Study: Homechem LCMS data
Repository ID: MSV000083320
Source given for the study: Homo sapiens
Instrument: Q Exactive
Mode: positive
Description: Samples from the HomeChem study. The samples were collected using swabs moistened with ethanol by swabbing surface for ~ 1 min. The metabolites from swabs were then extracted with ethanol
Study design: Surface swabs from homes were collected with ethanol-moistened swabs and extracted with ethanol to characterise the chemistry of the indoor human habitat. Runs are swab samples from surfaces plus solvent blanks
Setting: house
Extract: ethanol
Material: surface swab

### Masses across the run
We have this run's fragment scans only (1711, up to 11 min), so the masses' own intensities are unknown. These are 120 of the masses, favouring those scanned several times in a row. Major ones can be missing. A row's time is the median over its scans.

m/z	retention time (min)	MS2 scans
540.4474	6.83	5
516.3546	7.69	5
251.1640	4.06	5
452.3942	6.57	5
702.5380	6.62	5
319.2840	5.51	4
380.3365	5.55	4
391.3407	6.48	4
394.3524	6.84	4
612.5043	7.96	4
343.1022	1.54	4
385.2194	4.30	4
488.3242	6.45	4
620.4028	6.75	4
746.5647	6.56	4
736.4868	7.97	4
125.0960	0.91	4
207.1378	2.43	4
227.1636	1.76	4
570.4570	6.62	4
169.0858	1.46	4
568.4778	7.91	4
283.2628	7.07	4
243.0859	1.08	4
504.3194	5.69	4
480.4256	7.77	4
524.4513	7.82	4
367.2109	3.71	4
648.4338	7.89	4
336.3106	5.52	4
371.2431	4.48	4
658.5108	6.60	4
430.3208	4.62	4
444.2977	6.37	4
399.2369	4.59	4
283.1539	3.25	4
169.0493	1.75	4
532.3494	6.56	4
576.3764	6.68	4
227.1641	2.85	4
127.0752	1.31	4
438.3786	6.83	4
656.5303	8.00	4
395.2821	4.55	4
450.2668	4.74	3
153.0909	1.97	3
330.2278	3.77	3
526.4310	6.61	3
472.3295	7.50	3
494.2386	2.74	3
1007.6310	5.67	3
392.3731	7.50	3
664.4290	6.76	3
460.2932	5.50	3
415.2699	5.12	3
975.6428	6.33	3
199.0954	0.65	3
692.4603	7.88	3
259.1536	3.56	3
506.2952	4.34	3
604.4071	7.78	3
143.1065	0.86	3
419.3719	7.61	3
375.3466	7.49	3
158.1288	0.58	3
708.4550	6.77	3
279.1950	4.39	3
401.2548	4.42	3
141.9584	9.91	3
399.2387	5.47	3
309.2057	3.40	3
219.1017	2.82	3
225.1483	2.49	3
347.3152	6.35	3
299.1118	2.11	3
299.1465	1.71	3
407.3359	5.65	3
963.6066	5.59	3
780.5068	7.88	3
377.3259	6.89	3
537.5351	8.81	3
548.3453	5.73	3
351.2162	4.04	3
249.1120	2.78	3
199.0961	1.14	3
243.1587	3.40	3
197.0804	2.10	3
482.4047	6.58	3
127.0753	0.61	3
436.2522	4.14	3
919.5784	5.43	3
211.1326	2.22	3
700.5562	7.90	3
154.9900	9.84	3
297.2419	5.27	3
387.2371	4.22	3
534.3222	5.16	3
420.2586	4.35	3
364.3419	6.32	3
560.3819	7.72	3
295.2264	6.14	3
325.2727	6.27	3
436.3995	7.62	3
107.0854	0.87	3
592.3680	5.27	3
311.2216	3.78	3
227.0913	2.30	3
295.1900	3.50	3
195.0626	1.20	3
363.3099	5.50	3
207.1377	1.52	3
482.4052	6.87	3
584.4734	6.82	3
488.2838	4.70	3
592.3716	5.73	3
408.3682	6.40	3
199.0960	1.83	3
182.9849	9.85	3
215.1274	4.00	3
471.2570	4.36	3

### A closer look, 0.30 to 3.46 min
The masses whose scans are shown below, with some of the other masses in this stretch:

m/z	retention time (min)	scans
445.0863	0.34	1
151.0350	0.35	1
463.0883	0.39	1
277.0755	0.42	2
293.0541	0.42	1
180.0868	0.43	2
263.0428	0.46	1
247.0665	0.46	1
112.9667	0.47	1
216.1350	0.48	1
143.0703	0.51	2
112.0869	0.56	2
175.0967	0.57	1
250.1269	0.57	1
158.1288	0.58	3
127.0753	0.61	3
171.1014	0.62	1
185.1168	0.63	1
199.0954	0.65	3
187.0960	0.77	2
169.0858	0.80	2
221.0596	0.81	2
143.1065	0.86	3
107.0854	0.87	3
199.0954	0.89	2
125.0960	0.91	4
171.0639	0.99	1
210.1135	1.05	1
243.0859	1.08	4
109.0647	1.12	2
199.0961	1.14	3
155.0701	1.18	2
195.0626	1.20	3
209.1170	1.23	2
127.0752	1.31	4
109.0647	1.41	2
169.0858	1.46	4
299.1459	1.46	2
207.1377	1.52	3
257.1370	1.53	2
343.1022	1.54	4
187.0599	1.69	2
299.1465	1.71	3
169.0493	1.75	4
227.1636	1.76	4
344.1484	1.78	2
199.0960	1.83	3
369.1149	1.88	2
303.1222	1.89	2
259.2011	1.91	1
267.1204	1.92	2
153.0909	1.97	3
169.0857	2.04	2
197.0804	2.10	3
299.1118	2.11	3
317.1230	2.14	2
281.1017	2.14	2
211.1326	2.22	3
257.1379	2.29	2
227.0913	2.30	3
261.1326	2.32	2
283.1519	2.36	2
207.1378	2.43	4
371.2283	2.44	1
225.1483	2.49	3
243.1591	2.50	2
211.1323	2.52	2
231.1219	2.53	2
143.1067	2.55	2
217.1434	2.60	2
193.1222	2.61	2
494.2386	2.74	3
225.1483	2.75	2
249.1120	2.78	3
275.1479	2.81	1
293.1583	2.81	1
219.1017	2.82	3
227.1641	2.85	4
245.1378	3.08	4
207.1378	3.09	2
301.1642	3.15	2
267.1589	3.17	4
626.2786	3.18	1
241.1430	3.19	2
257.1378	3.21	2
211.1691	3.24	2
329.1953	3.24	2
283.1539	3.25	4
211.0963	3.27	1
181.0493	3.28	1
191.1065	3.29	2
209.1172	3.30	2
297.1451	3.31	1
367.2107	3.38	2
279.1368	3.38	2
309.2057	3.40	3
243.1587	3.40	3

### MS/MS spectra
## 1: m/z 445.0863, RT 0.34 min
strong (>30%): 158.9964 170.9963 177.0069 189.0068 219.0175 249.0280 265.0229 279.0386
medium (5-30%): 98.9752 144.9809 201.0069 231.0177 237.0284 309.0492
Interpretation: Neutral losses: C6H12O6 to 265.0229. Tentative formulas, best first: C16H23NaO11P+, score 0.29; C11H27O14P2+, score 0.15. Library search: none.

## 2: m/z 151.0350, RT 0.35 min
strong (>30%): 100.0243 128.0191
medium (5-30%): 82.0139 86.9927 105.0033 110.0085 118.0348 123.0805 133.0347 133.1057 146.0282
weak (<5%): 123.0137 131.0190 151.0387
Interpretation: Probably not a sample metabolite as such: magnesium adduct ion, MgC5H7N2O2+. Confidence 0.79.

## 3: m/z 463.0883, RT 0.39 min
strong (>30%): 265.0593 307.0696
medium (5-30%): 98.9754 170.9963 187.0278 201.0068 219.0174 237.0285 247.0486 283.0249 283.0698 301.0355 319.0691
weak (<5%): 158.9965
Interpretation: Neutral losses: C6H10O5 to 301.0355, C6H12O6 to 283.0249. Formula: undetermined. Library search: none.

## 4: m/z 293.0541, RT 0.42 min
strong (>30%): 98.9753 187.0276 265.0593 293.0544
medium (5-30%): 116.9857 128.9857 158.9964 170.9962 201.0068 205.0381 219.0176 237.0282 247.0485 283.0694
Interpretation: Probably not a sample metabolite as such: calcium adduct ion, CaC9H17O8+. Confidence 0.96.

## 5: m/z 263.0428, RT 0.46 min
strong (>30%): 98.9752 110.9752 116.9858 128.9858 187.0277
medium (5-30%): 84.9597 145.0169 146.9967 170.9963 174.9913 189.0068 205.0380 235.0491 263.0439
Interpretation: Probably not a sample metabolite as such: calcium adduct ion, CaC8H15O7+. Confidence 0.86.

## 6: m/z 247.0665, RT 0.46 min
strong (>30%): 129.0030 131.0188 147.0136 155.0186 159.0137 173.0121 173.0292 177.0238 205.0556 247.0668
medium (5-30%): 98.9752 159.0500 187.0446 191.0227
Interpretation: Neutral losses: C2H2O to 205.0556, C2H4O2 to 187.0446. Formula: undetermined. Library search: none.

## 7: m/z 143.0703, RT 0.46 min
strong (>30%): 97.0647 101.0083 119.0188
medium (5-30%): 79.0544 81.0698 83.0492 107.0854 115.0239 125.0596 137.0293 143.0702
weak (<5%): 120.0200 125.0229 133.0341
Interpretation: Likely formula C7H10O3 ([M+H]+, ion C7H11O3+). Confidence 0.70.
Peaks: m/z 79.0544 C6H7+; m/z 81.0698 C6H9+; m/z 83.0492 C5H7O+; m/z 97.0647 C6H9O+; m/z 125.0596 C7H9O2+; m/z 143.0702 C7H11O3+ precursor

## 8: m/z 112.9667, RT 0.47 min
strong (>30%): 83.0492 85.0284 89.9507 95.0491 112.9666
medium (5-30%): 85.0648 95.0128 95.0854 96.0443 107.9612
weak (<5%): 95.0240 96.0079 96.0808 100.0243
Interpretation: Formula: undetermined. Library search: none.

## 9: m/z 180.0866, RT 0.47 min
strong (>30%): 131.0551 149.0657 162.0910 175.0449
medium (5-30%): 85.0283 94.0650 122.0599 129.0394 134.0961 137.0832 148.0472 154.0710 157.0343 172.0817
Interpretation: The ion is C6H14NO5+. A better scan would help confirm this.

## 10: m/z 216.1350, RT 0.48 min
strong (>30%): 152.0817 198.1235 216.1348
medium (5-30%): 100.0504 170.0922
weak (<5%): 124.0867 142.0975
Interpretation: Ion formula probably C9H18N3O3+. A better scan would help confirm this. Confidence 0.72.
Peaks: m/z 100.0504 C3H6N3O+; m/z 152.0817 C7H10N3O+; m/z 170.0922 C7H12N3O2+; m/z 198.1235 C9H16N3O2+; m/z 216.1348 C9H18N3O3+ precursor

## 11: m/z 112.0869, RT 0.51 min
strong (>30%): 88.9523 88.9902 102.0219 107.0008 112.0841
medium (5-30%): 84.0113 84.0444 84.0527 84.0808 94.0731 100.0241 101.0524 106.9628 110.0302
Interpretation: Small ions: 84.0808 C5H10N+. Formula: undetermined. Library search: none.

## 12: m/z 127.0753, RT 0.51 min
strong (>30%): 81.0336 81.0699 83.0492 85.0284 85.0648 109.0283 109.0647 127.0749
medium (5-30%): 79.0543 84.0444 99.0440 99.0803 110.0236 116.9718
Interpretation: Likely formula C7H10O2 ([M+H]+, ion C7H11O2+). Confidence 0.79.
Peaks: m/z 79.0543 C6H7+; m/z 81.0336 C5H5O+; m/z 81.0699 C6H9+; m/z 83.0492 C5H7O+; m/z 85.0284 C4H5O2+; m/z 85.0648 C5H9O+; m/z 99.0440 C5H7O2+; m/z 99.0803 C6H11O+; m/z 109.0647 C7H9O+; m/z 127.0749 C7H11O2+ precursor
Candidates for C7H10O2 [M+H]+, with the chance of each: 0.09 2-oxohept-3-enal, CCCC=CC(=O)C=O; 0.06 5-propylfuran-3-one, CCCC1=CC(=O)CO1; 0.04 2-propylbut-2-enedial, CCCC(C=O)=CC=O; 0.04 4-oxohept-2-enal, CCCC(=O)C=CC=O; 0.77 something else

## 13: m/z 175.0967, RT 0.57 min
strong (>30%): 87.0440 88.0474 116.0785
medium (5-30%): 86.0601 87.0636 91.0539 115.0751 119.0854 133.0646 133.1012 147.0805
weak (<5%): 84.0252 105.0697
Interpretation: Likely formula C8H14O4 ([M+H]+, ion C8H15O4+).

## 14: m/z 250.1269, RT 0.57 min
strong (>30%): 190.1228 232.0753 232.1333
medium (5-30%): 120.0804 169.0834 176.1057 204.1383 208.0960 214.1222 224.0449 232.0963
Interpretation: Ion formula probably C10H20NO6+. A better scan would help confirm this.

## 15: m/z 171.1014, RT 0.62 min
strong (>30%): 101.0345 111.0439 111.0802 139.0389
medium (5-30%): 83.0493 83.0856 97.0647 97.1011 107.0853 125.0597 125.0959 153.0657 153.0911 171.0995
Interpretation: Likely formula C9H14O3 ([M+H]+, ion C9H15O3+). Confidence 0.87.
Peaks: m/z 83.0493 C5H7O+; m/z 83.0856 C6H11+; m/z 97.0647 C6H9O+; m/z 97.1011 C7H13+; m/z 107.0853 C8H11+; m/z 111.0439 C6H7O2+; m/z 111.0802 C7H11O+; m/z 125.0597 C7H9O2+; m/z 153.0911 C9H13O2+; m/z 171.0995 C9H15O3+ precursor
Candidates for C9H14O3 [M+H]+, with the chance of each: 0.16 4-hydroxybut-2-enyl 2-methylbut-2-enoate, CC=C(C)C(=O)OCC=CCO; 0.06 4-hydroxybut-2-enyl 3-methylbut-2-enoate, CC(C)=CC(=O)OCC=CCO; 0.78 something else

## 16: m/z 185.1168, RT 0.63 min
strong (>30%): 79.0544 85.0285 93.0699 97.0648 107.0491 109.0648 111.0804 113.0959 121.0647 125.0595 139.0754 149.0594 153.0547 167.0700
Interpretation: Likely formula C10H16O3 ([M+H]+, ion C10H17O3+). Confidence 0.81.
Peaks: m/z 79.0544 C6H7+; m/z 85.0285 C4H5O2+; m/z 93.0699 C7H9+; m/z 97.0648 C6H9O+; m/z 107.0491 C7H7O+; m/z 109.0648 C7H9O+; m/z 111.0804 C7H11O+; m/z 113.0959 C7H13O+; m/z 121.0647 C8H9O+; m/z 125.0595 C7H9O2+; m/z 139.0754 C8H11O2+

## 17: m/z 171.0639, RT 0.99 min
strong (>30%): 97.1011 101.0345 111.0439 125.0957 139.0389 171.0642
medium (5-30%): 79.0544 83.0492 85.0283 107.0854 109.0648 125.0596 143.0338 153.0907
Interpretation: Likely formula C8H10O4 ([M+H]+, ion C8H11O4+). Confidence 0.71.
Peaks: m/z 79.0544 C6H7+; m/z 83.0492 C5H7O+; m/z 85.0283 C4H5O2+; m/z 109.0648 C7H9O+; m/z 111.0439 C6H7O2+; m/z 125.0596 C7H9O2+; m/z 139.0389 C7H7O3+; m/z 143.0338 C6H7O4+; m/z 171.0642 C8H11O4+ precursor

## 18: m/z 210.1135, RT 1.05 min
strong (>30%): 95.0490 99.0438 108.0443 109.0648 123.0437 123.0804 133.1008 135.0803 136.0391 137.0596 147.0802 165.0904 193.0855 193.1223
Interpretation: Small ions: 133.1008 C10H13+, 123.0804 C8H11O+, 123.0437 C7H7O2+, 109.0648 C7H9O+, 108.0443 C6H6NO+, 99.0438 C5H7O2+, 95.0490 C6H7O+. Formula: undetermined. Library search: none.

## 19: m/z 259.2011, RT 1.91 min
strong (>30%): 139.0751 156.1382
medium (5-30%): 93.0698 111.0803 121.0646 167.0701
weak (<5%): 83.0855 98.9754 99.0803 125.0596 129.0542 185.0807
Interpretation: Tentatively 2-[3-(hexanoylamino)propyl-dimethylazaniumyl]acetate, CCCCCC(=O)NCCC[N+](C)(C)CC(=O)[O-] (C13H26N2O3, [M+H]+). Confidence 0.55.
Peaks: m/z 93.0698 C7H9+; m/z 99.0803 C6H11O+; m/z 111.0803 C7H11O+; m/z 121.0646 C8H9O+; m/z 139.0751 C8H11O2+; m/z 156.1382 C9H18NO+
Candidates for C13H26N2O3 [M+H]+, with the chance of each: 0.55 2-[3-(hexanoylamino)propyl-dimethylazaniumyl]acetate, CCCCCC(=O)NCCC[N+](C)(C)CC(=O)[O-]; 0.45 something else

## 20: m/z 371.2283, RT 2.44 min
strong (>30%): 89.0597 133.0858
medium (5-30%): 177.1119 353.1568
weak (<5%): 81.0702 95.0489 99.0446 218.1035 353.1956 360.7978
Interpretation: Likely Octaethylene glycol, OCCOCCOCCOCCOCCOCCOCCOCCO (C16H34O9, [M+H]+). Confidence 0.90. Likely class: Organooxygen compounds.
Peaks: m/z 89.0597 C4H9O2+ (piece *CCOCCO); m/z 95.0489 C6H7O+; m/z 99.0446 C5H7O2+; m/z 133.0858 C6H13O3+ (piece *CCOCCOCCO); m/z 177.1119 C8H17O4+ (piece *CCOCCOCCOCCO)
Candidates for C16H34O9 [M+H]+, with the chance of each: 0.90 Octaethylene glycol, OCCOCCOCCOCCOCCOCCOCCOCCO; 0.10 something else

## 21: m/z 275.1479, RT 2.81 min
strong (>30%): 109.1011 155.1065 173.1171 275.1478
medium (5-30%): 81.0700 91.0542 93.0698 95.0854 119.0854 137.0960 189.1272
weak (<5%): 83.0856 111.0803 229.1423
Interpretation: Ion formula probably C13H23O6+. Confidence 0.88.
Peaks: m/z 81.0700 C6H9+; m/z 91.0542 C7H7+; m/z 93.0698 C7H9+; m/z 95.0854 C7H11+; m/z 109.1011 C8H13+; m/z 111.0803 C7H11O+; m/z 119.0854 C9H11+; m/z 137.0960 C9H13O+; m/z 155.1065 C9H15O2+; m/z 173.1171 C9H17O3+; m/z 275.1478 C13H23O6+ precursor

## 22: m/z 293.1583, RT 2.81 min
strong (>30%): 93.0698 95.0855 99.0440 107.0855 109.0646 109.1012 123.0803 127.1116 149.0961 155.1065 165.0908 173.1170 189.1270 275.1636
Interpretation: Tentatively the lipid MG 10:1;O3 (C13H24O7, [M+H]+). A better scan would help confirm this. Confidence 0.66.
Peaks: m/z 93.0698 C7H9+; m/z 95.0855 C7H11+; m/z 99.0440 C5H7O2+; m/z 107.0855 C8H11+; m/z 109.0646 C7H9O+; m/z 109.1012 C8H13+; m/z 123.0803 C8H11O+; m/z 127.1116 C8H15O+; m/z 149.0961 C10H13O+; m/z 155.1065 C9H15O2+; m/z 165.0908 C10H13O2+; m/z 173.1170 C9H17O3+

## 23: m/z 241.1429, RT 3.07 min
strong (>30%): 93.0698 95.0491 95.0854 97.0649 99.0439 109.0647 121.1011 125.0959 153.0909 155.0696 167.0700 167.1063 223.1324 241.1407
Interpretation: The ion is C13H21O4+. A better scan would help confirm this. Confidence 0.95.
Peaks: m/z 93.0698 C7H9+; m/z 95.0491 C6H7O+; m/z 95.0854 C7H11+; m/z 97.0649 C6H9O+; m/z 99.0439 C5H7O2+; m/z 109.0647 C7H9O+; m/z 121.1011 C9H13+; m/z 153.0909 C9H13O2+; m/z 155.0696 C8H11O3+; m/z 167.0700 C9H11O3+; m/z 167.1063 C10H15O2+; m/z 223.1324 C13H19O3+; m/z 241.1407 C13H21O4+ precursor
Candidates for C13H20O4 [M+H]+, with the chance of each: 0.09 tridecane-2,5,8,11-tetrone, CCC(=O)CCC(=O)CCC(=O)CCC(C)=O; 0.05 tridecane-2,5,8,12-tetrone, CC(=O)CCCC(=O)CCC(=O)CCC(C)=O; 0.05 tridecane-2,5,9,12-tetrone, CC(=O)CCC(=O)CCCC(=O)CCC(C)=O; 0.81 something else

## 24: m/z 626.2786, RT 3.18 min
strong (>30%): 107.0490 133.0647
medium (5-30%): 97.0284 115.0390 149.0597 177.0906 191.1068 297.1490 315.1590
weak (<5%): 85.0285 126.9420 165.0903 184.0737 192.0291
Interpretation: Likely formula C30H40O13 ([M+NH4]+, ion C30H44NO13+). Confidence 0.98.
Peaks: m/z 97.0284 C5H5O2+; m/z 107.0490 C7H7O+; m/z 115.0390 C5H7O3+; m/z 133.0647 C9H9O+; m/z 149.0597 C9H9O2+; m/z 177.0906 C11H13O2+; m/z 191.1068 C12H15O2+; m/z 297.1490 C19H21O3+; m/z 315.1590 C19H23O4+
Candidates for C30H40O13 [M+NH4]+, with the chance of each: 0.05 O=C(CCc1ccc(O)cc1)CC(CCc1ccc(O)cc1)OC1OC(CO)C(O)C(O)C1OC1OCC(O)(CO)C1O; 0.04 O=C(CCc1ccc(O)cc1)CC(CCc1ccc(O)cc1)OC1OC(COC2OC(CO)C(O)C2O)C(O)C(O)C1O; 0.04 O=C(CCc1ccc(O)cc1)CC(CCc1ccc(O)cc1)OC1OC(COC2OCC(O)(CO)C2O)C(O)C(O)C1O; 0.03 O=C(CCc1ccc(O)cc1)CC(CCc1ccc(O)cc1)OC1OCC(O)C(OC2OC(CO)C(O)C(O)C2O)C1O; 0.84 something else

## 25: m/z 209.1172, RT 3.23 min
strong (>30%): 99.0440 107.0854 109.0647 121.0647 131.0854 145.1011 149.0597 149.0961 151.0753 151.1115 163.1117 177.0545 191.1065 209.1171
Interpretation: The ion is C12H17O3+. Confidence 1.00.
Peaks: m/z 99.0440 C5H7O2+; m/z 107.0854 C8H11+; m/z 109.0647 C7H9O+; m/z 121.0647 C8H9O+; m/z 131.0854 C10H11+; m/z 145.1011 C11H13+; m/z 149.0597 C9H9O2+; m/z 149.0961 C10H13O+; m/z 151.0753 C9H11O2+; m/z 151.1115 C10H15O+; m/z 163.1117 C11H15O+; m/z 191.1065 C12H15O2+; m/z 209.1171 C12H17O3+ precursor

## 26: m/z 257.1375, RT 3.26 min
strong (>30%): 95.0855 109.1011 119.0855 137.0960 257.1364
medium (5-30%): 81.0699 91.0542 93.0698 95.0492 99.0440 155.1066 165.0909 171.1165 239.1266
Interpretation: Ion formula probably C13H21O5+. A better scan would help confirm this. Confidence 0.81.
Peaks: m/z 81.0699 C6H9+; m/z 91.0542 C7H7+; m/z 93.0698 C7H9+; m/z 95.0492 C6H7O+; m/z 95.0855 C7H11+; m/z 99.0440 C5H7O2+; m/z 109.1011 C8H13+; m/z 119.0855 C9H11+; m/z 137.0960 C9H13O+; m/z 155.1066 C9H15O2+; m/z 165.0909 C10H13O2+; m/z 239.1266 C13H19O4+; m/z 257.1364 C13H21O5+ precursor

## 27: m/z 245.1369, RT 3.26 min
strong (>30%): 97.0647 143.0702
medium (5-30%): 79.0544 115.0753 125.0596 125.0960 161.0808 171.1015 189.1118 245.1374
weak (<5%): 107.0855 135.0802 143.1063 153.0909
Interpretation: Ion formula probably C12H21O5+. This ion alone may not settle the call. Confidence 0.62.
Peaks: m/z 79.0544 C6H7+; m/z 97.0647 C6H9O+; m/z 115.0753 C6H11O2+; m/z 125.0596 C7H9O2+; m/z 143.0702 C7H11O3+; m/z 143.1063 C8H15O2+; m/z 153.0909 C9H13O2+; m/z 161.0808 C7H13O4+; m/z 171.1015 C9H15O3+; m/z 189.1118 C9H17O4+; m/z 245.1374 C12H21O5+ precursor

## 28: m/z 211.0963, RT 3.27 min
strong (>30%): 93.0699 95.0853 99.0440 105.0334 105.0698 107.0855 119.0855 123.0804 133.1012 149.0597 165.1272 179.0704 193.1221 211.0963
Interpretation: Tentatively 2-(2-Hydroxyethoxy)ethyl benzoate, O=C(OCCOCCO)c1ccccc1 (C11H14O4, [M+H]+). Confidence 0.53.
Peaks: m/z 93.0699 C7H9+; m/z 95.0853 C7H11+; m/z 99.0440 C5H7O2+; m/z 105.0334 C7H5O+; m/z 105.0698 C8H9+; m/z 107.0855 C8H11+; m/z 119.0855 C9H11+; m/z 123.0804 C8H11O+; m/z 133.1012 C10H13+; m/z 149.0597 C9H9O2+; m/z 179.0704 C10H11O3+; m/z 211.0963 C11H15O4+ precursor
Candidates for C11H14O4 [M+H]+, with the chance of each: 0.53 2-(2-Hydroxyethoxy)ethyl benzoate, O=C(OCCOCCO)c1ccccc1; 0.47 something else

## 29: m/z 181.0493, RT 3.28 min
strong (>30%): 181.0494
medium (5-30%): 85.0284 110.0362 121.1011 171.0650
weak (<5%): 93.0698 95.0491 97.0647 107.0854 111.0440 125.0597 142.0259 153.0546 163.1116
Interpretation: The ion is C9H9O4+. Confidence 1.00.
Peaks: m/z 85.0284 C4H5O2+; m/z 93.0698 C7H9+; m/z 95.0491 C6H7O+; m/z 97.0647 C6H9O+; m/z 110.0362 C6H6O2+•; m/z 111.0440 C6H7O2+; m/z 125.0597 C7H9O2+; m/z 142.0259 C6H6O4+•; m/z 153.0546 C8H9O3+; m/z 181.0494 C9H9O4+ precursor

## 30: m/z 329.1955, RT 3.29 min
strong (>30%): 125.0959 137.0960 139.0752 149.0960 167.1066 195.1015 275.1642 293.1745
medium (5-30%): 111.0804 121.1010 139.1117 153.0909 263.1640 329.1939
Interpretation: The ion is C17H29O6+. Confidence 0.95.
Peaks: m/z 111.0804 C7H11O+; m/z 121.1010 C9H13+; m/z 137.0960 C9H13O+; m/z 139.0752 C8H11O2+; m/z 139.1117 C9H15O+; m/z 149.0960 C10H13O+; m/z 153.0909 C9H13O2+; m/z 167.1066 C10H15O2+; m/z 195.1015 C11H15O3+; m/z 263.1640 C16H23O3+; m/z 275.1642 C17H23O3+; m/z 293.1745 C17H25O4+; m/z 329.1939 C17H29O6+ precursor

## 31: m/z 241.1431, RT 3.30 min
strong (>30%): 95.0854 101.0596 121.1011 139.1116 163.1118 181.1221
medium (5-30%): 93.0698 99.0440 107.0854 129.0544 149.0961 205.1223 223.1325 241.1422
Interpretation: The ion is C13H21O4+. Confidence 0.99.
Peaks: m/z 93.0698 C7H9+; m/z 95.0854 C7H11+; m/z 99.0440 C5H7O2+; m/z 101.0596 C5H9O2+; m/z 107.0854 C8H11+; m/z 121.1011 C9H13+; m/z 129.0544 C6H9O3+; m/z 139.1116 C9H15O+; m/z 149.0961 C10H13O+; m/z 163.1118 C11H15O+; m/z 181.1221 C11H17O2+; m/z 205.1223 C13H17O2+; m/z 223.1325 C13H19O3+; m/z 241.1422 C13H21O4+ precursor

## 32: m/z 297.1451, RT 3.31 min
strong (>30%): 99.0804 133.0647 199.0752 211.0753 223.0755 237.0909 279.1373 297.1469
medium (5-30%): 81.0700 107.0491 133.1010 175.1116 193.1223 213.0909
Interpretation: Small ions: 133.1010 C10H13+, 107.0491 C7H7O+, 99.0804 C6H11O+, 81.0700 C6H9+. Formula: undetermined. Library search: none.

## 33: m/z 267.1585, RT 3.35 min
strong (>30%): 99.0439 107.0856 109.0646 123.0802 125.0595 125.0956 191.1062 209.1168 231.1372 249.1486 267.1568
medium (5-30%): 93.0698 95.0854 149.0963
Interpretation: The ion is C15H23O4+. Confidence 1.00.
Peaks: m/z 93.0698 C7H9+; m/z 95.0854 C7H11+; m/z 99.0439 C5H7O2+; m/z 107.0856 C8H11+; m/z 109.0646 C7H9O+; m/z 123.0802 C8H11O+; m/z 125.0595 C7H9O2+; m/z 149.0963 C10H13O+; m/z 191.1062 C12H15O2+; m/z 209.1168 C12H17O3+; m/z 231.1372 C15H19O2+; m/z 249.1486 C15H21O3+; m/z 267.1568 C15H23O4+ precursor

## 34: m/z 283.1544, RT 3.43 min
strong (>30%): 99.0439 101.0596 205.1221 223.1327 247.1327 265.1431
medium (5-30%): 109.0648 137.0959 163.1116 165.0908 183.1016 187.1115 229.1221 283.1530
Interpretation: The ion is C15H23O5+. Confidence 1.00.
Peaks: m/z 99.0439 C5H7O2+; m/z 101.0596 C5H9O2+; m/z 109.0648 C7H9O+; m/z 137.0959 C9H13O+; m/z 163.1116 C11H15O+; m/z 165.0908 C10H13O2+; m/z 183.1016 C10H15O3+; m/z 187.1115 C13H15O+; m/z 205.1221 C13H17O2+; m/z 223.1327 C13H19O3+; m/z 229.1221 C15H17O2+; m/z 247.1327 C15H19O3+; m/z 265.1431 C15H21O4+; m/z 283.1530 C15H23O5+ precursor

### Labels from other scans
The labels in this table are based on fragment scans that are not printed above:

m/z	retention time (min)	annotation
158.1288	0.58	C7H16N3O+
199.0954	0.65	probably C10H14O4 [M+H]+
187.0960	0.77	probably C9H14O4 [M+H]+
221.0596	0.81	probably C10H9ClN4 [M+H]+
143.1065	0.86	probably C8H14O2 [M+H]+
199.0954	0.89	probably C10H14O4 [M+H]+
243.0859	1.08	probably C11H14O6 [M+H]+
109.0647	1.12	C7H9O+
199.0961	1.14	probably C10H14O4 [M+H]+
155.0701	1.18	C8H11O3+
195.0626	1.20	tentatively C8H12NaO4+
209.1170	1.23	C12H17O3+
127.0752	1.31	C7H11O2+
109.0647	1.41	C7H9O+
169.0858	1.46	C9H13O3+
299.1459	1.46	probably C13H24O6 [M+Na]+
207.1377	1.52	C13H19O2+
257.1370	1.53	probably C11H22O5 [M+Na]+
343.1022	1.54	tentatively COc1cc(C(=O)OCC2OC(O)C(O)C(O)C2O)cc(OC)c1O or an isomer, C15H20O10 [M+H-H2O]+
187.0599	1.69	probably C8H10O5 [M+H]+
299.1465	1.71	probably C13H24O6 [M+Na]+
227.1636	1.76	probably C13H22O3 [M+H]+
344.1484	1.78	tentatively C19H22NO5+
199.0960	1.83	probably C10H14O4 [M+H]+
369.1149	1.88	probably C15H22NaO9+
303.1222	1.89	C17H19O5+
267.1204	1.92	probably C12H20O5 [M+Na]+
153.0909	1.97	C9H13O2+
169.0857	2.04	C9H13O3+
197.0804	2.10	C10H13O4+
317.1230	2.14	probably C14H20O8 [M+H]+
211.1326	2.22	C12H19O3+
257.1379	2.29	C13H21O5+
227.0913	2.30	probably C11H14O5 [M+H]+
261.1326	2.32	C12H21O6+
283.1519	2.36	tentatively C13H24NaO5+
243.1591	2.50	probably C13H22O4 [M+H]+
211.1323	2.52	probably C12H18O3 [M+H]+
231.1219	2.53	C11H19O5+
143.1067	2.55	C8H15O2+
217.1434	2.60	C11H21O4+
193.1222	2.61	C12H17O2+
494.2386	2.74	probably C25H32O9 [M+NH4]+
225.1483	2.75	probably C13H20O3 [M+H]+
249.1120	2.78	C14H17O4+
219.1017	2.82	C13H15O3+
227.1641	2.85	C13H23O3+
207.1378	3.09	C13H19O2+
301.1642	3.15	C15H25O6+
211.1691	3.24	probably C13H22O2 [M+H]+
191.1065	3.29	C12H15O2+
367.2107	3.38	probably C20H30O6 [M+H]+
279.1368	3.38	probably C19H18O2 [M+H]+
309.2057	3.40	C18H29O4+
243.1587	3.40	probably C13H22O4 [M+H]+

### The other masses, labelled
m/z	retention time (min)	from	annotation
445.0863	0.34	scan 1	unknown
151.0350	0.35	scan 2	probably a magnesium adduct ion
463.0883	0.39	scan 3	unknown
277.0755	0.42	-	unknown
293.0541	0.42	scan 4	probably a calcium adduct ion
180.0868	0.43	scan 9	probably C6H14NO5+
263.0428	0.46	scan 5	probably a calcium adduct ion
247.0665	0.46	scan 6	unknown
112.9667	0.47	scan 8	unknown
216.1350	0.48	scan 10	tentatively C9H18N3O3+
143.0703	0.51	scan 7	probably C7H10O3 [M+H]+
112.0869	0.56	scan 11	unknown
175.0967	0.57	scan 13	probably C8H14O4 [M+H]+
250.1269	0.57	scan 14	tentatively C10H20NO6+
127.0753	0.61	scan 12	probably C7H10O2 [M+H]+
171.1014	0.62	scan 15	probably C9H14O3 [M+H]+
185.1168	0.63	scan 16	probably C10H16O3 [M+H]+
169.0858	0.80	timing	probably [M+H-H2O]+ of the molecule that gives 187.0960 (C9H14O4)
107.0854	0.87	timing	probably [M+H-2H2O]+ of the molecule that gives 143.1065 (C8H14O2)
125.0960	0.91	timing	probably [M+H-H2O]+ of the molecule that gives 143.1065 (C8H14O2)
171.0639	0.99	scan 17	probably C8H10O4 [M+H]+
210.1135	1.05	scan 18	unknown
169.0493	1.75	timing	probably [M+H-H2O]+ of the molecule that gives 187.0599 (C8H10O5)
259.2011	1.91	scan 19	tentatively 2-[3-(hexanoylamino)propyl-dimethylazaniumyl]acetate, C13H26N2O3 [M+H]+
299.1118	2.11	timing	probably [M+H-H2O]+ of the molecule that gives 317.1230 (C14H20O8)
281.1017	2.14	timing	probably [M+H-2H2O]+ of the molecule that gives 317.1230 (C14H20O8)
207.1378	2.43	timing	probably [M+H-2H2O]+ of the molecule that gives 243.1591 (C13H22O4)
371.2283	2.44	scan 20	likely Octaethylene glycol, C16H34O9 [M+H]+, usually a lab contaminant
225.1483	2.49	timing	probably [M+H-H2O]+ of the molecule that gives 243.1591 (C13H22O4)
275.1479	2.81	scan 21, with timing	probably [M+H-H2O]+ of the molecule that gives 293.1583 (tentatively MG 10:1;O3)
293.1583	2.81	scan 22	tentatively MG 10:1;O3, C13H24O7 [M+H]+
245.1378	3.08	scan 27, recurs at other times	tentatively C12H21O5+ (perhaps background, or a peak's tail)
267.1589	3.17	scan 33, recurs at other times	C15H23O4+ (perhaps background, or a peak's tail)
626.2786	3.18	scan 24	probably C30H40O13 [M+NH4]+
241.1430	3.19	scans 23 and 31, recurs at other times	probably C13H21O4+ (perhaps background, or a peak's tail)
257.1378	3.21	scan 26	tentatively C13H21O5+
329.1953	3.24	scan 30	C17H29O6+
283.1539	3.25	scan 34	C15H23O5+
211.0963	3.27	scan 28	tentatively 2-(2-Hydroxyethoxy)ethyl benzoate, C11H14O4 [M+H]+, usually a lab contaminant
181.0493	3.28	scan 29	C9H9O4+
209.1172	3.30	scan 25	C12H17O3+
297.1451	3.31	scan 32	unknown

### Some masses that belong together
- At 0.77 min, 2 masses probably come from one molecule, C9H14O4: 187.0960 [M+H]+ and 169.0858 [M+H-H2O]+.
- At 0.86 min, 3 masses probably come from one molecule, C8H14O2: 143.1065 [M+H]+, 125.0960 [M+H-H2O]+ and 107.0854 [M+H-2H2O]+.
- At 1.69 min, 2 masses probably come from one molecule, C8H10O5: 187.0599 [M+H]+ and 169.0493 [M+H-H2O]+.
- At 2.14 min, 3 masses probably come from one molecule, C14H20O8: 317.1230 [M+H]+, 299.1118 [M+H-H2O]+ and 281.1017 [M+H-2H2O]+.
- At 2.50 min, 3 masses probably come from one molecule, C13H22O4: 243.1591 [M+H]+, 225.1483 [M+H-H2O]+ and 207.1378 [M+H-2H2O]+.
- At 2.81 min, 2 masses probably come from one molecule, tentatively MG 10:1;O3 (C13H24O7): 293.1583 [M+H]+ and 275.1479 [M+H-H2O]+.